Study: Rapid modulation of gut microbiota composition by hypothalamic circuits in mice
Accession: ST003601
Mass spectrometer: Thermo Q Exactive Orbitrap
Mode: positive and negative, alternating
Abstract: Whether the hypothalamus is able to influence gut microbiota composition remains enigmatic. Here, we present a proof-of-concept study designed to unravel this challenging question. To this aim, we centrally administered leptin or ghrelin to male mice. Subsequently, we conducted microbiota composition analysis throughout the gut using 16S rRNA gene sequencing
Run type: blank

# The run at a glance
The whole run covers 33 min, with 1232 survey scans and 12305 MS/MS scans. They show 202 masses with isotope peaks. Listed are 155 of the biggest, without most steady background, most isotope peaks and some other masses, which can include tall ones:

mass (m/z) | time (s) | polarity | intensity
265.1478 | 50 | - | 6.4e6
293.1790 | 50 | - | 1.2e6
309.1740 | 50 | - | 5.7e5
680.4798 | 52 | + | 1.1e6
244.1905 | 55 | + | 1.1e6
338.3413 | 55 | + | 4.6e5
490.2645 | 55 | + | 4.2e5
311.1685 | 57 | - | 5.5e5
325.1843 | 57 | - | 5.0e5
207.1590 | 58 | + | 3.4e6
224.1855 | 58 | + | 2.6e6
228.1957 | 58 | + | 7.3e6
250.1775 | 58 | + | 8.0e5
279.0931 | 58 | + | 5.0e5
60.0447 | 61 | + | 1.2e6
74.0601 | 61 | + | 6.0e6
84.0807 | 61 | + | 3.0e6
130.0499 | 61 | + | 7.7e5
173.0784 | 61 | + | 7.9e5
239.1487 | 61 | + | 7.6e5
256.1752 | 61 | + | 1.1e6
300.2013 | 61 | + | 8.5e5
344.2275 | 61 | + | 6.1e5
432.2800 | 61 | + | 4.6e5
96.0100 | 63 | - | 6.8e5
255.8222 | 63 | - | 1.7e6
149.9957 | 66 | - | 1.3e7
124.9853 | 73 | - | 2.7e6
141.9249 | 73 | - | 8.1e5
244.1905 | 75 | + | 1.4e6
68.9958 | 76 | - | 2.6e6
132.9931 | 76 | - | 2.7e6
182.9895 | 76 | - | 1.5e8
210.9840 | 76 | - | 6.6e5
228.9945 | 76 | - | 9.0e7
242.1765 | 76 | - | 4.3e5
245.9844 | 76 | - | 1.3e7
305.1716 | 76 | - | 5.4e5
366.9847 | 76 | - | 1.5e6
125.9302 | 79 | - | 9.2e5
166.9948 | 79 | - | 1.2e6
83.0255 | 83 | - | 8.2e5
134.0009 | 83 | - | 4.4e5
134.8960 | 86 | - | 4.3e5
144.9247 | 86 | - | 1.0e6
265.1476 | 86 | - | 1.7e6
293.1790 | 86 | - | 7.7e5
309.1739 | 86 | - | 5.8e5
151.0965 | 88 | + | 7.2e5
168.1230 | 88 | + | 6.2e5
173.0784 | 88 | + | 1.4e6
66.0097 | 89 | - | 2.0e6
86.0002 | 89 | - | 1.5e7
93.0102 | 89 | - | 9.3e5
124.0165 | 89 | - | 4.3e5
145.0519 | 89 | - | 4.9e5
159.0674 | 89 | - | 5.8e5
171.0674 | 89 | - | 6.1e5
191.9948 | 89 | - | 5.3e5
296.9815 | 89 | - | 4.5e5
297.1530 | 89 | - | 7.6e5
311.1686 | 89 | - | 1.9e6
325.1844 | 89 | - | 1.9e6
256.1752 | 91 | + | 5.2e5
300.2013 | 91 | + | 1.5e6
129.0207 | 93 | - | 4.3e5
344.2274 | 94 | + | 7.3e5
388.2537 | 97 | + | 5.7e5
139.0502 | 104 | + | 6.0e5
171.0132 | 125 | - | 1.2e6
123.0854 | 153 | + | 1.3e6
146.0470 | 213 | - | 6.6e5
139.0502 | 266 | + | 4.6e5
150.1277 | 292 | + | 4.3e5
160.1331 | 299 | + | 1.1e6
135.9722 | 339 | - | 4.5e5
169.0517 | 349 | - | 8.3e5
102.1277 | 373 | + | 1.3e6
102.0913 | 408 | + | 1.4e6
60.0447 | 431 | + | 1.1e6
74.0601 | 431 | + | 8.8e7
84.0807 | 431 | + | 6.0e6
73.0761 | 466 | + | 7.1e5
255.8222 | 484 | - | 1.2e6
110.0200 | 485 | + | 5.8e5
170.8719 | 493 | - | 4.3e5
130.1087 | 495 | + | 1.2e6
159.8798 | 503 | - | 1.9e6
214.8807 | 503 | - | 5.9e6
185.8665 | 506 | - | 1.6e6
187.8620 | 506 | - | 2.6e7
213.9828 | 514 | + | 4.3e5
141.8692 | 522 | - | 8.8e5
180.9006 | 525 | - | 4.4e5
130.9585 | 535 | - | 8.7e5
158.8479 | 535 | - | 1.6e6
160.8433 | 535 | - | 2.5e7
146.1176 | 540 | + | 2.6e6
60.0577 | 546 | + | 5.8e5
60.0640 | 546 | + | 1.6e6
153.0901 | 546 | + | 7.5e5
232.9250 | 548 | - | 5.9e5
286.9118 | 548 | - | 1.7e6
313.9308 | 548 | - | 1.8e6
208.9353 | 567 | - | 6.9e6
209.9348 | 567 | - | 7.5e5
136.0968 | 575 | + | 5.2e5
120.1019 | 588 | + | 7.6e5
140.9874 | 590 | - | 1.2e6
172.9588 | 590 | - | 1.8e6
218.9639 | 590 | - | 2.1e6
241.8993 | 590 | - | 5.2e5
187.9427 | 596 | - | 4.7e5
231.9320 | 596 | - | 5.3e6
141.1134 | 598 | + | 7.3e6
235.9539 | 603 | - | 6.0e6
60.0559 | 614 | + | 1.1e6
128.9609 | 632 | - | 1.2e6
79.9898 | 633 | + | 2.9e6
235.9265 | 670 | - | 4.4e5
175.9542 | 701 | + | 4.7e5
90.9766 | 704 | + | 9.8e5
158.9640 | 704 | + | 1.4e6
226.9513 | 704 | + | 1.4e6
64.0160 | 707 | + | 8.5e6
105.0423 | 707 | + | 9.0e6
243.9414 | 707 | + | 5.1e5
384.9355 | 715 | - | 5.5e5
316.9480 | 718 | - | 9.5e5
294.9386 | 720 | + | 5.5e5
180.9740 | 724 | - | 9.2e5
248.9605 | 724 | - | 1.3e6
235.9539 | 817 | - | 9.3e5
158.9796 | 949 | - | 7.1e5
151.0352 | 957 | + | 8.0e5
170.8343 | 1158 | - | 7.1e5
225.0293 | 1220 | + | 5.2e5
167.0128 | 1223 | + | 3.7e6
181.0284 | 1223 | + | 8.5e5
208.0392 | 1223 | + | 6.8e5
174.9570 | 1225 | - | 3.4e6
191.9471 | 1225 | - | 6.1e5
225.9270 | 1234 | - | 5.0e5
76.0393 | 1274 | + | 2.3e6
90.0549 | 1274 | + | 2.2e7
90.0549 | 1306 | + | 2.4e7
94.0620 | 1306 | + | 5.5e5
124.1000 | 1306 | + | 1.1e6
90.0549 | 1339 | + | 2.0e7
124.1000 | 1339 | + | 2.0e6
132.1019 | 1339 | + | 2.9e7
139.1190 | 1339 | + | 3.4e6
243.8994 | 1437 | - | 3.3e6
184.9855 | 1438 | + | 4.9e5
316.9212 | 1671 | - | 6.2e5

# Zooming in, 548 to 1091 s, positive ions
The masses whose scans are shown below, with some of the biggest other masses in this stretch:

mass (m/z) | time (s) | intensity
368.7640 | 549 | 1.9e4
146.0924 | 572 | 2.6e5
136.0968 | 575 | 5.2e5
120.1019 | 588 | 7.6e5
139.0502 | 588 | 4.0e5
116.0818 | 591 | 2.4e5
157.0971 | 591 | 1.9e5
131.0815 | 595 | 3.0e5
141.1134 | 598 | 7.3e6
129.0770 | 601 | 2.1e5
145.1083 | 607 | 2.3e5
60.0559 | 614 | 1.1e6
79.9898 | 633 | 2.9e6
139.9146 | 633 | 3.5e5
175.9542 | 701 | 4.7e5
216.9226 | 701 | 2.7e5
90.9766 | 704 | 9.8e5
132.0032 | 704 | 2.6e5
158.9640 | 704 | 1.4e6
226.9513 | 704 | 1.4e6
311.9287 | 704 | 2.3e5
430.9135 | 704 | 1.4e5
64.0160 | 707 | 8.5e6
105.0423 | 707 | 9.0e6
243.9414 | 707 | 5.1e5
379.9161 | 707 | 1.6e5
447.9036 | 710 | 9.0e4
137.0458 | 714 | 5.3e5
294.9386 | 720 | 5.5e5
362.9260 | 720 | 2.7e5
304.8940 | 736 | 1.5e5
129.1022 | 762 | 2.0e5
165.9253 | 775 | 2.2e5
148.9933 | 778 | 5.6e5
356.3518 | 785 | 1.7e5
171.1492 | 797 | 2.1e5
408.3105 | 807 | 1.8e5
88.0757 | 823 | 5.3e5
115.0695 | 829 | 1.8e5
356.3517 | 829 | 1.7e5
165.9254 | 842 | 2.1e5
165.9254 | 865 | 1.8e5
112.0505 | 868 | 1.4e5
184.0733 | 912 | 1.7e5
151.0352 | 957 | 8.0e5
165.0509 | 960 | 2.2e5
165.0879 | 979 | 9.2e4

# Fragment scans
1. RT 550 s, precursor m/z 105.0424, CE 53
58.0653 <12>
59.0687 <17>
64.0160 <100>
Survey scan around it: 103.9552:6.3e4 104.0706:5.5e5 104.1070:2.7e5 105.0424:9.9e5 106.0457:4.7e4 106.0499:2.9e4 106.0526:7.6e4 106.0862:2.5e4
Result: The ion is C4H6N2Na+. Another ion of the same compound would help confirm this. Estimated probability 0.97.
Peak assignments: m/z 64.0160 C2H3NNa+ (loss of C2H3N)

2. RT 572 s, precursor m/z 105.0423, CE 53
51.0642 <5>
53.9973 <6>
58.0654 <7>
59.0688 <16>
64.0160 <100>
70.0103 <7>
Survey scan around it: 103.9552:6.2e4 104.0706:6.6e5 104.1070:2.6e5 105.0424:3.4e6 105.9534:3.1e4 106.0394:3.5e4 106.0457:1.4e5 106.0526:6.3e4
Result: The ion is C4H6N2Na+. Another ion of the same compound would help confirm this. Estimated probability 0.98.
Peak assignments: m/z 64.0160 C2H3NNa+ (loss of C2H3N)

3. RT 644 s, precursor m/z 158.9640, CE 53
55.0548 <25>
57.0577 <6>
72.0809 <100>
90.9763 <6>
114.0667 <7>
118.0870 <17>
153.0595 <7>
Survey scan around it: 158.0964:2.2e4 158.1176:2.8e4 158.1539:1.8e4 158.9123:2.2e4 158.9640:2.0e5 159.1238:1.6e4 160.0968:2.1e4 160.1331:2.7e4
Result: No confident formula. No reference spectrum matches.

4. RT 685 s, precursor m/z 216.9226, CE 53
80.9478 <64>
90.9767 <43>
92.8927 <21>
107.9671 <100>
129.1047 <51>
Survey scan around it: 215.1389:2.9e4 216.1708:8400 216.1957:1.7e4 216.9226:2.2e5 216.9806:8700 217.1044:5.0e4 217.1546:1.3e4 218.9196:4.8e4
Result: Reads as inorganic or metal-containing ion. Estimated probability 0.65.

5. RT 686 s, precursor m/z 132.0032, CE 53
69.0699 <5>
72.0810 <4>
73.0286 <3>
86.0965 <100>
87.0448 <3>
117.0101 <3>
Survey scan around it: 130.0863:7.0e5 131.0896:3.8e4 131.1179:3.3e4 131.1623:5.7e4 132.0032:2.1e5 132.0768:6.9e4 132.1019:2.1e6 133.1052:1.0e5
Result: No confident formula. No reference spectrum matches. The spectrum may be mixed.

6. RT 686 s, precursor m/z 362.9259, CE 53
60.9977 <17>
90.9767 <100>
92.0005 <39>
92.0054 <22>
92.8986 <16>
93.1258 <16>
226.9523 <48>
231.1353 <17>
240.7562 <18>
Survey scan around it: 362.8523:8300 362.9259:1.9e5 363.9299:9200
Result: Reads as salt cluster ion. Estimated probability 0.80.

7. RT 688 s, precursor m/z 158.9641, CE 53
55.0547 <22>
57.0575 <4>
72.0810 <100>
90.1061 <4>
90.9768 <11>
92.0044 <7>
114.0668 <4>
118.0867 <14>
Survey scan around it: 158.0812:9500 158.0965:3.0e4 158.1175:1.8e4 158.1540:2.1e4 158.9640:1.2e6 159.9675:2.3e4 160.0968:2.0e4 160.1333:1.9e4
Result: No confident formula. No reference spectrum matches.

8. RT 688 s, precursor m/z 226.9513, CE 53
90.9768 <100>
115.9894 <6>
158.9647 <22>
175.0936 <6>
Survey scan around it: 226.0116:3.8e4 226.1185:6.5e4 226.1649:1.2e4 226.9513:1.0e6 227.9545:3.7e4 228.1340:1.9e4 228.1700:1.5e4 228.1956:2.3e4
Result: Reads as salt cluster ion. Estimated probability 0.65.

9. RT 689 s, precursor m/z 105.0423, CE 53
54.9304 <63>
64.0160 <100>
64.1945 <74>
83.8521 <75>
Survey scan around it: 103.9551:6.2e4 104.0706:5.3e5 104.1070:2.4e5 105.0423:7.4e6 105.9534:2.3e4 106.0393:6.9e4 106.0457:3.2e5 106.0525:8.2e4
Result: The ion is C4H6N2Na+. Another ion of the same compound would help confirm this. Much of the strong signal is not assigned to this ion.

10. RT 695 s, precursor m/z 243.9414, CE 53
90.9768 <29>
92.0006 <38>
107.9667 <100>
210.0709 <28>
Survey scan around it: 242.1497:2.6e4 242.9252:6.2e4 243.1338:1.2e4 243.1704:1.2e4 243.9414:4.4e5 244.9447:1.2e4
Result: Likely salt cluster ion: C2H2NO7Na4+. Estimated probability 0.96.

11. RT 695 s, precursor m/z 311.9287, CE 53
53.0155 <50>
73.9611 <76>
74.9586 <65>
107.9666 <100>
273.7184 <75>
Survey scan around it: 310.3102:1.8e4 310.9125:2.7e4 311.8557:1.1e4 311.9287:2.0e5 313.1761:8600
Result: Reads as inorganic or metal-containing ion. Estimated probability 0.65.

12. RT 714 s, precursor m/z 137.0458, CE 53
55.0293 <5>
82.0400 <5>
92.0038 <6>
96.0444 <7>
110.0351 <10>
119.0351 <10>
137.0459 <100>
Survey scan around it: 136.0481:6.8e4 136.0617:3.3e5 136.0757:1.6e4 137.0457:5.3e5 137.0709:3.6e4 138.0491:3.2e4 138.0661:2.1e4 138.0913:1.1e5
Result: Likely Hypoxanthine, Oc1ncnc2nc[nH]c12 (C5H4N4O, [M+H]+). Estimated probability 0.79. Class: Imidazopyrimidines.
Peak assignments: m/z 137.0459 precursor; m/z 119.0351 C5H3N4+ (loss of H2O); m/z 110.0351 C4H4N3O+ (loss of HCN); m/z 82.0400 C3H4N3+ (loss of C2HNO); m/z 55.0293 C2H3N2+ (loss of C3H2N2O)
Possible structures for C5H4N4O [M+H]+ (probability): Hypoxanthine, Oc1ncnc2nc[nH]c12, p=0.79; Allopurinol, Oc1ncnc2n[nH]cc12, p=0.05; not listed, p=0.16

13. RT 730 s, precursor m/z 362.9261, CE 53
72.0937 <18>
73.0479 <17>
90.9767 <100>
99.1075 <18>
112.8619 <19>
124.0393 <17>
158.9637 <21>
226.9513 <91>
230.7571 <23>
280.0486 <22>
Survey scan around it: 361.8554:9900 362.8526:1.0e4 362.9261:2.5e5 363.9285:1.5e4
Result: Reads as salt cluster ion. Estimated probability 0.80.

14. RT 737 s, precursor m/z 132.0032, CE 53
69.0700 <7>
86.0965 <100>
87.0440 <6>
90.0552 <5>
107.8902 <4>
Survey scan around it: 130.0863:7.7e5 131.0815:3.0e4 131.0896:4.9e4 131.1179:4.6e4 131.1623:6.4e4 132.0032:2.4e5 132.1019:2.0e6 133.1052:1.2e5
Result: No confident formula. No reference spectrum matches. The spectrum may be mixed.

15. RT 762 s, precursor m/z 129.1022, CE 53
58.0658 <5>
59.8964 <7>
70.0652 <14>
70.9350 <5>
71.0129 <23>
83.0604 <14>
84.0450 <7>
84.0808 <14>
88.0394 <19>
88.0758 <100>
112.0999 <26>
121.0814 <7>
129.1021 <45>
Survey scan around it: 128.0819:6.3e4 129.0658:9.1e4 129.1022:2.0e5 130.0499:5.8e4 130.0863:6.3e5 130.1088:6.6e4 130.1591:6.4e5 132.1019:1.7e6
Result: The ion is C6H13N2O+. Estimated probability 0.99.
Peak assignments: m/z 129.1021 precursor; m/z 88.0758 C4H10NO+ (loss of C2H3N); m/z 84.0808 C5H10N+ (loss of CH3NO); m/z 84.0450 C4H6NO+ (loss of C2H7N); m/z 83.0604 C4H7N2+ (loss of C2H6O); m/z 70.0652 C4H8N+ (loss of C2H5NO); m/z 58.0658 C3H8N+ (loss of C3H5NO)

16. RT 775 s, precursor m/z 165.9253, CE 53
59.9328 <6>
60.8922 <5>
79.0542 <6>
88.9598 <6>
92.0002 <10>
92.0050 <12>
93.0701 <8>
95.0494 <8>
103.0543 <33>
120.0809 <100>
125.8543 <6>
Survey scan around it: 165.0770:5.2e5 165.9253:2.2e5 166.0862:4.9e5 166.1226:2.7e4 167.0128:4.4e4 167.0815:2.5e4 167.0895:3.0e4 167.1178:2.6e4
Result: No confident formula. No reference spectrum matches. The spectrum may be mixed.

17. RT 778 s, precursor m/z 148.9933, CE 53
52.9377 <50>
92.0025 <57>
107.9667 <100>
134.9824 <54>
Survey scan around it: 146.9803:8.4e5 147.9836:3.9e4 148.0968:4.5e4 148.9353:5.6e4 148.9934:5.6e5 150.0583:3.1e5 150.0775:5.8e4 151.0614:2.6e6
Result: Reads as inorganic or metal-containing ion. Estimated probability 0.65.

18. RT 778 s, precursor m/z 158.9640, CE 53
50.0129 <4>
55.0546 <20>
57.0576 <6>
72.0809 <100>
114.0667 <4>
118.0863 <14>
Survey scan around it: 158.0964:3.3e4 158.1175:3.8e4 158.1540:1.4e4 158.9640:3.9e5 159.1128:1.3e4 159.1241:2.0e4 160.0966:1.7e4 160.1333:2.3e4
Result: No confident formula. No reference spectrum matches.

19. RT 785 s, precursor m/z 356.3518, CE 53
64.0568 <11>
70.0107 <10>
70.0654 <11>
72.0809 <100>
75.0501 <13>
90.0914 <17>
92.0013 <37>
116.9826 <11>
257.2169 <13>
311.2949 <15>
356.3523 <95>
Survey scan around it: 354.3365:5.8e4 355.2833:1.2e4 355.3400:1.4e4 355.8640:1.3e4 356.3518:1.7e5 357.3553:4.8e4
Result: Likely formula C22H45NO2 ([M+H]+, ion C22H46NO2+). A better scan would help confirm this. Estimated probability 0.93.
Peak assignments: m/z 356.3523 precursor; m/z 311.2949 C20H39O2+ (loss of C2H7N); m/z 90.0914 C4H12NO+; m/z 72.0809 C4H10N+; m/z 70.0654 C4H8N+
Possible structures for C22H45NO2 [M+H]+ (probability): 2-(dimethylamino)ethyl octadecanoate, CCCCCCCCCCCCCCCCCC(=O)OCCN(C)C, p=0.26; 1-(dimethylamino)ethyl octadecanoate, CCCCCCCCCCCCCCCCCC(=O)OC(C)N(C)C, p=0.04; not listed, p=0.70

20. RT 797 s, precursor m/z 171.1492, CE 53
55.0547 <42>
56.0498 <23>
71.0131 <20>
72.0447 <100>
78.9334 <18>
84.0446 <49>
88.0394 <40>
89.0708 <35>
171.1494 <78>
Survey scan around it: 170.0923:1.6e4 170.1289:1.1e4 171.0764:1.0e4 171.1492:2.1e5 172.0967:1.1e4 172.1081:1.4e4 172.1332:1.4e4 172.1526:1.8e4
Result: Likely formula C9H18N2O ([M+H]+, ion C9H19N2O+). Estimated probability 0.83.
Peak assignments: m/z 171.1494 precursor; m/z 89.0708 C3H9N2O+ (loss of C6H10); m/z 84.0446 C4H6NO+ (loss of C5H13N); m/z 72.0447 C3H6NO+ (loss of C6H13N); m/z 56.0498 C3H6N+; m/z 55.0547 C4H7+
Possible structures for C9H18N2O [M+H]+ (probability): 3-Cyclohexyl-1,1-dimethylurea, CN(C)C(=O)NC1CCCCC1, p=0.36; N,N,4,4,6-pentamethyl-5,6-dihydro-1,3-oxazin-2-amine, CC1CC(C)(C)N=C(N(C)C)O1, p=0.04; not listed, p=0.60

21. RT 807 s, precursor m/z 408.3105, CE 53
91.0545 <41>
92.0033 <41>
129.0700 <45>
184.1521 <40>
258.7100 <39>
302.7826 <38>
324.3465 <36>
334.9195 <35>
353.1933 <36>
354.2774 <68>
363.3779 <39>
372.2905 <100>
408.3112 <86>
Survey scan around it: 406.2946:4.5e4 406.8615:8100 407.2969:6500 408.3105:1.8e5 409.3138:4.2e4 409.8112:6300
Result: Tentative composition C24H42NO4+.

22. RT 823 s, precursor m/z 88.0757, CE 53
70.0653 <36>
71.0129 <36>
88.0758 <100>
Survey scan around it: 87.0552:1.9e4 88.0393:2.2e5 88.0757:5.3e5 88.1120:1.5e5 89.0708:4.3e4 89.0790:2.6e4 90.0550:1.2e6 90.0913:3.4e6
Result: Likely formula C4H9NO ([M+H]+, ion C4H10NO+). Estimated probability 0.93.
Peak assignments: m/z 88.0758 precursor; m/z 70.0653 C4H8N+ (loss of H2O)
Possible structures for C4H9NO [M+H]+ (probability): 2-(1-Aziridinyl)ethanol, OCCN1CC1, p=0.15; pyrrolidin-3-ol, OC1CCNC1, p=0.06; Morpholine, C1COCCN1, p=0.06; 3-aminobutan-2-one, CC(=O)C(C)N, p=0.04; not listed, p=0.69

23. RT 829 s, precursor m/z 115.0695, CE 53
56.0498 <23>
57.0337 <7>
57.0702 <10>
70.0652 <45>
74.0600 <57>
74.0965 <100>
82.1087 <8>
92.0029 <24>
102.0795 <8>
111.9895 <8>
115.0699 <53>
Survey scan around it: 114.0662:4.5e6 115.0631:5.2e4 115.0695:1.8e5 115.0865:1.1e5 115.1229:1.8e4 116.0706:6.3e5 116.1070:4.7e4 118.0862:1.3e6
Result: The ion is C4H8N3O+. The selected precursor is its M+1 isotope peak. The spectrum may be mixed.

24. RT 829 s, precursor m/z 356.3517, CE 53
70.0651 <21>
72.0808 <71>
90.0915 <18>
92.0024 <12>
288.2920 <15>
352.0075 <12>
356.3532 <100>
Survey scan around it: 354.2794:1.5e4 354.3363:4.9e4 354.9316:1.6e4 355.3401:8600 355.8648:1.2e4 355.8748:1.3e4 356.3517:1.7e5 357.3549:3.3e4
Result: Likely formula C22H45NO2 ([M+H]+, ion C22H46NO2+). Estimated probability 0.77.
Peak assignments: m/z 356.3532 precursor; m/z 90.0915 C4H12NO+; m/z 72.0808 C4H10N+; m/z 70.0651 C4H8N+

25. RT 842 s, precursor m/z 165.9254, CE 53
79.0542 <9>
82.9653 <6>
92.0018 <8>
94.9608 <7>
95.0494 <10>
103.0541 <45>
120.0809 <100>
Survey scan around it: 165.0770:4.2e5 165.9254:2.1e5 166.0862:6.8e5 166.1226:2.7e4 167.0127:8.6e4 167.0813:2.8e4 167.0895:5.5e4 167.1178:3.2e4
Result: No confident formula. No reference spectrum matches. The spectrum may be mixed.

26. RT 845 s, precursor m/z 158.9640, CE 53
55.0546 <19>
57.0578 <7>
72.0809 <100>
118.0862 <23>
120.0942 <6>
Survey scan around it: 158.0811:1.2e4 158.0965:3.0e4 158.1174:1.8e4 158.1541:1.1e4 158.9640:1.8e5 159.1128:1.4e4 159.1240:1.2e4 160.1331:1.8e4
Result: No confident formula. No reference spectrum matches.

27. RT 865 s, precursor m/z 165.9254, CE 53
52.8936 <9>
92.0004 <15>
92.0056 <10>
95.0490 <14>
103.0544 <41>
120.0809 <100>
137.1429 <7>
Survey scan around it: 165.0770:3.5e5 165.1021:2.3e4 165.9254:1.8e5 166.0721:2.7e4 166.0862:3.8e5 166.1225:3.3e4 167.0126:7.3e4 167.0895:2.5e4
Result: No confident formula. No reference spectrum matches. The spectrum may be mixed.

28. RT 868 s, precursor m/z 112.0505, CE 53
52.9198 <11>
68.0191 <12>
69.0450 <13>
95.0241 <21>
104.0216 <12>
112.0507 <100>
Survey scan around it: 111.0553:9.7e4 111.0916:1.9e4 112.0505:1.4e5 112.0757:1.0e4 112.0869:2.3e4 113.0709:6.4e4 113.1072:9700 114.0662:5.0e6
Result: Likely formula C4H5N3O ([M+H]+, ion C4H6N3O+).

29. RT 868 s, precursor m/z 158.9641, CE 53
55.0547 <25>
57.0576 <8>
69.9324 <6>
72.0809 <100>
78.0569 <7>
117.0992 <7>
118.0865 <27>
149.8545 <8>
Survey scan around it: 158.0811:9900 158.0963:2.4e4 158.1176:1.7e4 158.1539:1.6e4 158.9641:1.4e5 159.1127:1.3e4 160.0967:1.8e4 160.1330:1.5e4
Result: No confident formula. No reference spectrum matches.

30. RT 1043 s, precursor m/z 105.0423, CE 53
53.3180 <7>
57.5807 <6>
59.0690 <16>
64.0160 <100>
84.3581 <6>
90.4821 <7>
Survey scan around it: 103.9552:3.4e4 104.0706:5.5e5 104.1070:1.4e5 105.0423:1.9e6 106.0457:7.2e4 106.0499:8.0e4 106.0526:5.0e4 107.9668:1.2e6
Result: Tentative composition C4H6N2Na+. Estimated probability 0.65.
Peak assignments: m/z 64.0160 C2H3NNa+ (loss of C2H3N)

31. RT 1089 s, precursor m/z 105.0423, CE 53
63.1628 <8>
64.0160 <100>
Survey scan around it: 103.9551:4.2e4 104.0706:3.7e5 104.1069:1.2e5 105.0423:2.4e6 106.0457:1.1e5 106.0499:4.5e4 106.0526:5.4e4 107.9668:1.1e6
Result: The ion is C4H6N2Na+. Another ion of the same compound would help confirm this. Estimated probability 0.98.
Peak assignments: m/z 64.0160 C2H3NNa+ (loss of C2H3N)

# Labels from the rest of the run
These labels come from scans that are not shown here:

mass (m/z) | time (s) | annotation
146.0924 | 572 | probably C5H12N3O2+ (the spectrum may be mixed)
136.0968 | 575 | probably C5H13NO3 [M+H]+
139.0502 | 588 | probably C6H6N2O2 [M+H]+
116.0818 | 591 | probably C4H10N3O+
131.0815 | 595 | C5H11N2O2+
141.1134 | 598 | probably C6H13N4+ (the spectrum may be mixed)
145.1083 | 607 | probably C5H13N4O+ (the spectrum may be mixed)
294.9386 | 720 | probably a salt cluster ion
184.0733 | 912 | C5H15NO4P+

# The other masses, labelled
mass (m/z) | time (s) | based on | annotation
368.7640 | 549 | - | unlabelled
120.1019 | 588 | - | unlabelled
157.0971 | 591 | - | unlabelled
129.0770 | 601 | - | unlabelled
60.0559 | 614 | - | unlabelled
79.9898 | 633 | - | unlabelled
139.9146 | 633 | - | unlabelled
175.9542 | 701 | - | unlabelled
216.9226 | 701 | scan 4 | probably an inorganic or metal-containing ion
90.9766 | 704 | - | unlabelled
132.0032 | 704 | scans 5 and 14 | unlabelled
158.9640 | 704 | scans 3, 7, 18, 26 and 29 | unlabelled
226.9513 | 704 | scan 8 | probably a salt cluster ion
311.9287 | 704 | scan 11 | probably an inorganic or metal-containing ion
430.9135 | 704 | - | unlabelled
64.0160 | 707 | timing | probably an in-source fragment of the molecule that gives 105.0423 (C4H6N2Na+)
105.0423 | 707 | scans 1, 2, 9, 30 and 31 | probably C4H6N2Na+
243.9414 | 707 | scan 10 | probably a salt cluster ion
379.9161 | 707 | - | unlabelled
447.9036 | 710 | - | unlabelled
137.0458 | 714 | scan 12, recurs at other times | likely Hypoxanthine, C5H4N4O [M+H]+ (perhaps background, or a peak's tail)
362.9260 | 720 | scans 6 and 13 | probably a salt cluster ion
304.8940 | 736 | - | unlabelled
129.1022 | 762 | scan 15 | C6H13N2O+
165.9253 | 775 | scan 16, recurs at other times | unlabelled (perhaps background, or a peak's tail)
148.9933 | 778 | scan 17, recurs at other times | probably an inorganic or metal-containing ion (perhaps background, or a peak's tail)
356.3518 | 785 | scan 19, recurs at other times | probably C22H45NO2 [M+H]+ (perhaps background, or a peak's tail)
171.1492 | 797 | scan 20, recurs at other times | probably C9H18N2O [M+H]+ (perhaps background, or a peak's tail)
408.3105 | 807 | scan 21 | tentatively C24H42NO4+
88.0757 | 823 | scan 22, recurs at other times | probably C4H9NO [M+H]+ (perhaps background, or a peak's tail)
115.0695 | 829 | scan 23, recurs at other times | perhaps an isotope peak of C4H8N3O+ (perhaps background, or a peak's tail)
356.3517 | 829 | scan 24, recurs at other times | probably C22H45NO2 [M+H]+ (perhaps background, or a peak's tail)
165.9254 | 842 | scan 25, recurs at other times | unlabelled (perhaps background, or a peak's tail)
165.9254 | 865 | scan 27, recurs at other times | unlabelled (perhaps background, or a peak's tail)
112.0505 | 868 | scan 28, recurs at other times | probably C4H5N3O [M+H]+ (perhaps background, or a peak's tail)
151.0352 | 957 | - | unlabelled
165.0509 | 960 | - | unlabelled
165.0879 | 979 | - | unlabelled